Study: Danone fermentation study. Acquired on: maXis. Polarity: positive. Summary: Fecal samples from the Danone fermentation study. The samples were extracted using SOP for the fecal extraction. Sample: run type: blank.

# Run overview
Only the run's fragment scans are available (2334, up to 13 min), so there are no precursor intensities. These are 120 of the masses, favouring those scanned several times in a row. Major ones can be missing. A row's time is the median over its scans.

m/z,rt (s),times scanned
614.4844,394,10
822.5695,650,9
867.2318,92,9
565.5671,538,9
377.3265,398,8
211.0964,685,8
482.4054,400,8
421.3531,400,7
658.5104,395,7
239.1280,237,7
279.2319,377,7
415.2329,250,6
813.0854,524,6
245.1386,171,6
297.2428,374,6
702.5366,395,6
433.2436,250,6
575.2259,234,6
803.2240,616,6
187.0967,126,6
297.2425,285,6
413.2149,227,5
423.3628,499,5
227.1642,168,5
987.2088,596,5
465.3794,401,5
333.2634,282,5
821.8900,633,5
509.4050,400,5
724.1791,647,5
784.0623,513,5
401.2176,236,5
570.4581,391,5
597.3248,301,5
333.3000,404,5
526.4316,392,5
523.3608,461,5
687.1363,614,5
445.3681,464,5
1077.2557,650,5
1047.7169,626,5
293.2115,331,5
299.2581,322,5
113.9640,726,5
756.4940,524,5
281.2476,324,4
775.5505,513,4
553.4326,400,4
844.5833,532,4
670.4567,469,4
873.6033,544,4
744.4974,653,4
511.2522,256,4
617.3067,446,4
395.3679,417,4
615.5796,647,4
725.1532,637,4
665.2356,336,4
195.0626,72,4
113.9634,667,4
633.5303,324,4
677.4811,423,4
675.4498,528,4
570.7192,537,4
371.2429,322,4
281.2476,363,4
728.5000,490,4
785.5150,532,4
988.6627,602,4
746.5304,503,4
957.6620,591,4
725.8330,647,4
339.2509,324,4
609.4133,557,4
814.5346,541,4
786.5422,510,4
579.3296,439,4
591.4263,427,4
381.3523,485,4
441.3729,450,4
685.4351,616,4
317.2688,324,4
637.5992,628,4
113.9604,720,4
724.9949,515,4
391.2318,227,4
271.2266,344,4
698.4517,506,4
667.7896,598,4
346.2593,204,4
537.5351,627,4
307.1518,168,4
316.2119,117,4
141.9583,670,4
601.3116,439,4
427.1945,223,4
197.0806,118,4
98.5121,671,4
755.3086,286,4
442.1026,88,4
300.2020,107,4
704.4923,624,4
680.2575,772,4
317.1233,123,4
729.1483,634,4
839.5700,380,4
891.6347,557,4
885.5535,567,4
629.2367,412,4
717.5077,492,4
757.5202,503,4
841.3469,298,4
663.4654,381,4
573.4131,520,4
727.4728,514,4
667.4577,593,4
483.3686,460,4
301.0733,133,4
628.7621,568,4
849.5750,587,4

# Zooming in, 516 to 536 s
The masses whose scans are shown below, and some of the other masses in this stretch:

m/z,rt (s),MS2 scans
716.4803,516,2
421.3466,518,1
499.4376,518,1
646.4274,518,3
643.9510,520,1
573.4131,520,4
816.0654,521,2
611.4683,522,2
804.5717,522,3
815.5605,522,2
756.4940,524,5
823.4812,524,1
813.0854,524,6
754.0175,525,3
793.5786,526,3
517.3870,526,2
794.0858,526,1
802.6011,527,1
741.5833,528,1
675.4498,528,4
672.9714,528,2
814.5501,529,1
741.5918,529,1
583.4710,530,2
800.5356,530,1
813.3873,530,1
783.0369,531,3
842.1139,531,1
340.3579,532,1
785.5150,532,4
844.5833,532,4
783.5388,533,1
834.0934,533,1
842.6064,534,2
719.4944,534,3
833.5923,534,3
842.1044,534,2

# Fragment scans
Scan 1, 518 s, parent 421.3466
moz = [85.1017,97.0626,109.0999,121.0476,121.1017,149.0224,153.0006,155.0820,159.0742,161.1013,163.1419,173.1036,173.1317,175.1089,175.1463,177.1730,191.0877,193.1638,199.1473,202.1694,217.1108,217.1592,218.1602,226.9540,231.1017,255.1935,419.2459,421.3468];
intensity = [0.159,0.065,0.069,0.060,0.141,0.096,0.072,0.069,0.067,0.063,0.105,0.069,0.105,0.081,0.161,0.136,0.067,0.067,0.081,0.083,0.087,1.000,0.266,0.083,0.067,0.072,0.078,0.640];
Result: Ion formula probably C30H45O+. (p = 0.63).
Fragment ions:
m/z 85.1017 C6H13+
m/z 121.1017 C9H13+
m/z 173.1317 C13H17+
m/z 199.1473 C15H19+
m/z 217.1592 C15H21O+
m/z 421.3468 precursor

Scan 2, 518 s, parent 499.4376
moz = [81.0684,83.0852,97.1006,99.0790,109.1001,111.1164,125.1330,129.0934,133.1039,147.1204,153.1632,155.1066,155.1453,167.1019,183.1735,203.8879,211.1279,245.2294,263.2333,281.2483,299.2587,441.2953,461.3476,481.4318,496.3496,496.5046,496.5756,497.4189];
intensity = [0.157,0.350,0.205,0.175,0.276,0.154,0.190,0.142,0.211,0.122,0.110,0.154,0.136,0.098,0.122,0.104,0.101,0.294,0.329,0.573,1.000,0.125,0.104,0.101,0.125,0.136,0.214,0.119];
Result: Ion formula probably C30H59O5+. A better scan would help confirm this.

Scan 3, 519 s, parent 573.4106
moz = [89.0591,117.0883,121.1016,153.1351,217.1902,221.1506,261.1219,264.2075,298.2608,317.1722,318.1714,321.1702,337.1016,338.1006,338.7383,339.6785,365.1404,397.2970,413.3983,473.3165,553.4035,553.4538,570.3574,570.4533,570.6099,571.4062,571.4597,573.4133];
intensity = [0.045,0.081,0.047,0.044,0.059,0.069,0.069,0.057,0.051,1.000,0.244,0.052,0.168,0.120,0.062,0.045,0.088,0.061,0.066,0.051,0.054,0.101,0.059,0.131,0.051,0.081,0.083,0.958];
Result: Ion formula probably C33H58NaO6+. A better scan would help confirm this. (p = 0.76).
Fragment ions:
m/z 121.1016 C9H13+
m/z 221.1506 C12H22NaO2+
m/z 317.1722 C17H26NaO4+
m/z 321.1702 C18H25O5+
m/z 397.2970 C23H41O5+
m/z 413.3983 C26H53O3+
m/z 573.4133 precursor

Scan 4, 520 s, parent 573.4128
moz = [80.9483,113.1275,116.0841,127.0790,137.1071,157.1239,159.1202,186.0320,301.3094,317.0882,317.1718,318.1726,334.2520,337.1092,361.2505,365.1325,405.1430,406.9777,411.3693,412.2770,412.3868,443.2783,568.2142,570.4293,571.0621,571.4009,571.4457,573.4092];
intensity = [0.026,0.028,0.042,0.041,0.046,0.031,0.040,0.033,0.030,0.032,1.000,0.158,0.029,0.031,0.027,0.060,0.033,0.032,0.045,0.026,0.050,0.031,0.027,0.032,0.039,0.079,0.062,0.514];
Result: Ion formula probably C33H58NaO6+. A better scan would help confirm this. (p = 0.76).
Fragment ions:
m/z 317.1718 C17H26NaO4+
m/z 573.4092 precursor

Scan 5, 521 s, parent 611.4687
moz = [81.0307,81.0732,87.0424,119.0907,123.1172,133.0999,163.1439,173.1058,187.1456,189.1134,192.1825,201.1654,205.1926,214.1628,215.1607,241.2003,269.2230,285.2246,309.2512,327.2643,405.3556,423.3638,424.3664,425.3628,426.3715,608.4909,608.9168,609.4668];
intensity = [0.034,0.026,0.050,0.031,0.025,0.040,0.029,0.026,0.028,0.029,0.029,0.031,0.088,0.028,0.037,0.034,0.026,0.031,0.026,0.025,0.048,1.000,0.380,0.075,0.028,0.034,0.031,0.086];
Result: Likely formula C39H62O5 ([M+H]+, ion C39H63O5+). (p = 0.81). Likely class: Prenol lipids. A better scan would help confirm this.
Fragment ions:
m/z 405.3556 C23H49O5+
m/z 423.3638 C30H47O+
m/z 425.3628 C26H49O4+

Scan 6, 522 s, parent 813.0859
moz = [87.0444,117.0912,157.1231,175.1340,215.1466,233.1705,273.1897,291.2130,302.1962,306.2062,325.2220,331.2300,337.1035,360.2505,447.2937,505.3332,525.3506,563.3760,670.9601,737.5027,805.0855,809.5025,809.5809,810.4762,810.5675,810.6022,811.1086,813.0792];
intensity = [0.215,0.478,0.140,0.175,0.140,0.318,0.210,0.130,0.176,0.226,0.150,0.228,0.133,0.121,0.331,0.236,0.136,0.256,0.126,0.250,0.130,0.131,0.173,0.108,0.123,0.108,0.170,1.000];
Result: By mass alone: 157.1231 C9H17O2+, 117.0912 C6H13O2+, 87.0444 C4H7O2+.

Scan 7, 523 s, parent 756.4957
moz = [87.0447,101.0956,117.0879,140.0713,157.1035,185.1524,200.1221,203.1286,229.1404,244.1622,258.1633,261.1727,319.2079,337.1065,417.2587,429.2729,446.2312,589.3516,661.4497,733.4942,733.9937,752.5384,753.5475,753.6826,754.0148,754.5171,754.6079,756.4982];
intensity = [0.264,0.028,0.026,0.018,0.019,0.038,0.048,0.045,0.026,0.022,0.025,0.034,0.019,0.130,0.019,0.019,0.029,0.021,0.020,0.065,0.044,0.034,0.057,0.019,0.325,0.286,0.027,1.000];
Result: By mass alone: 140.0713 C7H10NO2+, 87.0447 C4H7O2+.

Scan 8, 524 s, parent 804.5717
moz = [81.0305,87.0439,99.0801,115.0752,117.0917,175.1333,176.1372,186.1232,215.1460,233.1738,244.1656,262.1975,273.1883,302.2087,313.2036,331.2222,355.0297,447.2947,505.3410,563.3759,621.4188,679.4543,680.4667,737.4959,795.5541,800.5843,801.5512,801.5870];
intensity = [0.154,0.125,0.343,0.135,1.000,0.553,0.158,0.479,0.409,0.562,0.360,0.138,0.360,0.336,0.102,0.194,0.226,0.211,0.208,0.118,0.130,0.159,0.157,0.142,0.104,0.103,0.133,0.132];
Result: By mass alone: 117.0917 C6H13O2+, 87.0439 C4H7O2+.

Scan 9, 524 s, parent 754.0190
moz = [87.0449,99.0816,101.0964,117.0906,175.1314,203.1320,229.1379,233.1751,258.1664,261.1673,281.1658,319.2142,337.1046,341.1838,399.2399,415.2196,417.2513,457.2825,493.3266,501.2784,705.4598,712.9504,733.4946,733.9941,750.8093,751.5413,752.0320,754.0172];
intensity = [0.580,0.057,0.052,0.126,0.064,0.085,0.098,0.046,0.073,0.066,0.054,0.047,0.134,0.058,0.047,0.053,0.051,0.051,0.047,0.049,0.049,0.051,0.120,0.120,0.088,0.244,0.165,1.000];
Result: By mass alone: 101.0964 C6H13O+, 87.0449 C4H7O2+.

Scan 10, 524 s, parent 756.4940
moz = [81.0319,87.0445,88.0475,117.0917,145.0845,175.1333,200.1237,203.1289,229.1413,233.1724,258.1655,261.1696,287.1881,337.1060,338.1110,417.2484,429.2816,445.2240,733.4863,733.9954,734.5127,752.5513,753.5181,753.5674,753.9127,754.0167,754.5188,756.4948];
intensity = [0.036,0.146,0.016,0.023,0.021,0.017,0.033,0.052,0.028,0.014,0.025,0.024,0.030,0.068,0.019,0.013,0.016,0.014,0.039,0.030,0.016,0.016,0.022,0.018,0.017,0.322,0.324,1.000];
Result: By mass alone: 117.0917 C6H13O2+, 87.0445 C4H7O2+.

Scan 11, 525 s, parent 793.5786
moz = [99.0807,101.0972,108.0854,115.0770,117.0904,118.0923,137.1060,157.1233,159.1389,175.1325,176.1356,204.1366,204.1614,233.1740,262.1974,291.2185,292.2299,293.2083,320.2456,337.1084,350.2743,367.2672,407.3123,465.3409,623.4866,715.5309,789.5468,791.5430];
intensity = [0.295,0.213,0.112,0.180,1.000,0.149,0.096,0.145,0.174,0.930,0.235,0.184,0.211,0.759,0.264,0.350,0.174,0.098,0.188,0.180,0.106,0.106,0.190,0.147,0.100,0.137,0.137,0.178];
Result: Mass differences fit C6H6 to 715.5309. By mass alone: 159.1389 C9H19O2+, 157.1233 C9H17O2+, 99.0807 C6H11O+.

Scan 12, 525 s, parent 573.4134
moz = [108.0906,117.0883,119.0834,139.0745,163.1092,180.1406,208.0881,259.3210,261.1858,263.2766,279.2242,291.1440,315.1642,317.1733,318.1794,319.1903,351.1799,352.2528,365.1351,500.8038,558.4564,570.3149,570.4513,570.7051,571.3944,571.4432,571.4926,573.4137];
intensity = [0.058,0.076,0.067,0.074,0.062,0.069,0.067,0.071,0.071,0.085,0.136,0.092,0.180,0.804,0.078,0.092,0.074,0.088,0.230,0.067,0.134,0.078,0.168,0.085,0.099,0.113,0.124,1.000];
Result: Ion formula probably C33H58NaO6+. A better scan would help confirm this.

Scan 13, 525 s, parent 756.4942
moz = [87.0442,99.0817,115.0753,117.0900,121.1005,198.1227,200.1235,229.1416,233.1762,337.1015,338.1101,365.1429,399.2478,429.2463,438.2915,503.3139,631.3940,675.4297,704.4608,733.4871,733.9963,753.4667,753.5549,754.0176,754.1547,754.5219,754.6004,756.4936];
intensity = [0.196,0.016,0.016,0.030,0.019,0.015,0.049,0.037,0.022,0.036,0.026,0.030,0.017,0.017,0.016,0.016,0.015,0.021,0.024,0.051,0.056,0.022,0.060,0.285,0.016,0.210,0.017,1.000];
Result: By mass alone: 121.1005 C9H13+, 87.0442 C4H7O2+.

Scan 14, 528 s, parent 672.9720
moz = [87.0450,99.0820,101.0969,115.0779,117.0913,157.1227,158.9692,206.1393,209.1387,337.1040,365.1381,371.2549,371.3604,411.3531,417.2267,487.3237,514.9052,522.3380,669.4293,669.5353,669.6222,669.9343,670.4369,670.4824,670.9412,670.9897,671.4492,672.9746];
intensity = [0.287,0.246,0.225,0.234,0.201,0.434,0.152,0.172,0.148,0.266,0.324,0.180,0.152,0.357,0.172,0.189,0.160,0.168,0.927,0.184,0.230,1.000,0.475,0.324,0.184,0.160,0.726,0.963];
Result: By mass alone: 157.1227 C9H17O2+, 117.0913 C6H13O2+, 101.0969 C6H13O+, 87.0450 C4H7O2+.

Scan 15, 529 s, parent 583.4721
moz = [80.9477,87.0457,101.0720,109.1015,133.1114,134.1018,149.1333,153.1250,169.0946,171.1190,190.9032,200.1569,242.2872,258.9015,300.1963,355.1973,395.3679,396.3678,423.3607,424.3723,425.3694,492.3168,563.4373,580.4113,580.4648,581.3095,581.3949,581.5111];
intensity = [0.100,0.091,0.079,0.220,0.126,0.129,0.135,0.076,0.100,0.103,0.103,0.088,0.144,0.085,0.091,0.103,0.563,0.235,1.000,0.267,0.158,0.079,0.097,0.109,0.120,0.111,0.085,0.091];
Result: Ion formula probably C38H63O4+. (p = 0.81).
Fragment ions:
m/z 109.1015 C8H13+
m/z 149.1333 C11H17+
m/z 395.3679 C29H47+
m/z 423.3607 C30H47O+
m/z 424.3723 C30H48O+•

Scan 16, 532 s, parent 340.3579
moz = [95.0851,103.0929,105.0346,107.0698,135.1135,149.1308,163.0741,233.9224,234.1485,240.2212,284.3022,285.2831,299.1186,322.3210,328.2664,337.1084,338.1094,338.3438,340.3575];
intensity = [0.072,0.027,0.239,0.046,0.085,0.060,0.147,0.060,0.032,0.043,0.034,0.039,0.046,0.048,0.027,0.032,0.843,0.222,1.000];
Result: By mass alone: 107.0698 C4H11O3+, 95.0851 C7H11+.

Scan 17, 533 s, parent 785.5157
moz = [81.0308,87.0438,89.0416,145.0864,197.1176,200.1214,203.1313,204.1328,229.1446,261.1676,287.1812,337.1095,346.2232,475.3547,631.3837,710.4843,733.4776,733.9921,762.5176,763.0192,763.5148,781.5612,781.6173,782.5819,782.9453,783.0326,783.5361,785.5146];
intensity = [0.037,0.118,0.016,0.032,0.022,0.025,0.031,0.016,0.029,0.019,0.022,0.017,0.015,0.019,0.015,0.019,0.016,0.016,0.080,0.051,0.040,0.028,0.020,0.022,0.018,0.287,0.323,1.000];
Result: By mass alone: 145.0864 C7H13O3+, 87.0438 C4H7O2+.

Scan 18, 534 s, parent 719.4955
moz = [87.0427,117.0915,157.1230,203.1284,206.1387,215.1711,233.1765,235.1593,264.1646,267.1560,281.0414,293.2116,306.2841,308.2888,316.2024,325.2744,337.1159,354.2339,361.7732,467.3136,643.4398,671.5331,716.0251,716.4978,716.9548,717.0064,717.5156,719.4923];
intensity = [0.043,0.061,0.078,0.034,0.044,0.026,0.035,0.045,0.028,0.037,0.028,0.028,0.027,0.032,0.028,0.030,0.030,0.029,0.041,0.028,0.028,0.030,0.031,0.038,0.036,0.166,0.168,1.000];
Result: By mass alone: 157.1230 C9H17O2+, 117.0915 C6H13O2+.

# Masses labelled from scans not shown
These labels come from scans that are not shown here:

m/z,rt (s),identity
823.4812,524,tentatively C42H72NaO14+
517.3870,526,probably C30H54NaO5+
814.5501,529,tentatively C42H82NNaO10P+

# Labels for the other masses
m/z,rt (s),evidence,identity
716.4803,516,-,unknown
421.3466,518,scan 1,tentatively C30H45O+
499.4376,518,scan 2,tentatively C30H59O5+
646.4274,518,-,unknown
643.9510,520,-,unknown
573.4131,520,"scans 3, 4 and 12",tentatively C33H58NaO6+
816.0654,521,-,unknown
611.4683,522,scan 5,probably C39H62O5 [M+H]+
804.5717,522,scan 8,unknown
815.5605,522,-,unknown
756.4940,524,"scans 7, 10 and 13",unknown
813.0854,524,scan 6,unknown
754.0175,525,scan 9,unknown
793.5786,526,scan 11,unknown
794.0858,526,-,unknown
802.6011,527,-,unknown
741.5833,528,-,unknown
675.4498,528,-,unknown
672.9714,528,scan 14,unknown
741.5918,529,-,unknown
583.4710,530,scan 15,tentatively C38H63O4+
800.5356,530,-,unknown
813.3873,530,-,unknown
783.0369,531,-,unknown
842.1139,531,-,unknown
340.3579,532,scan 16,unknown
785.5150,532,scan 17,unknown
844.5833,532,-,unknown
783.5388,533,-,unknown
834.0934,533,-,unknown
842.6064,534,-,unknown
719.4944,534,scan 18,unknown
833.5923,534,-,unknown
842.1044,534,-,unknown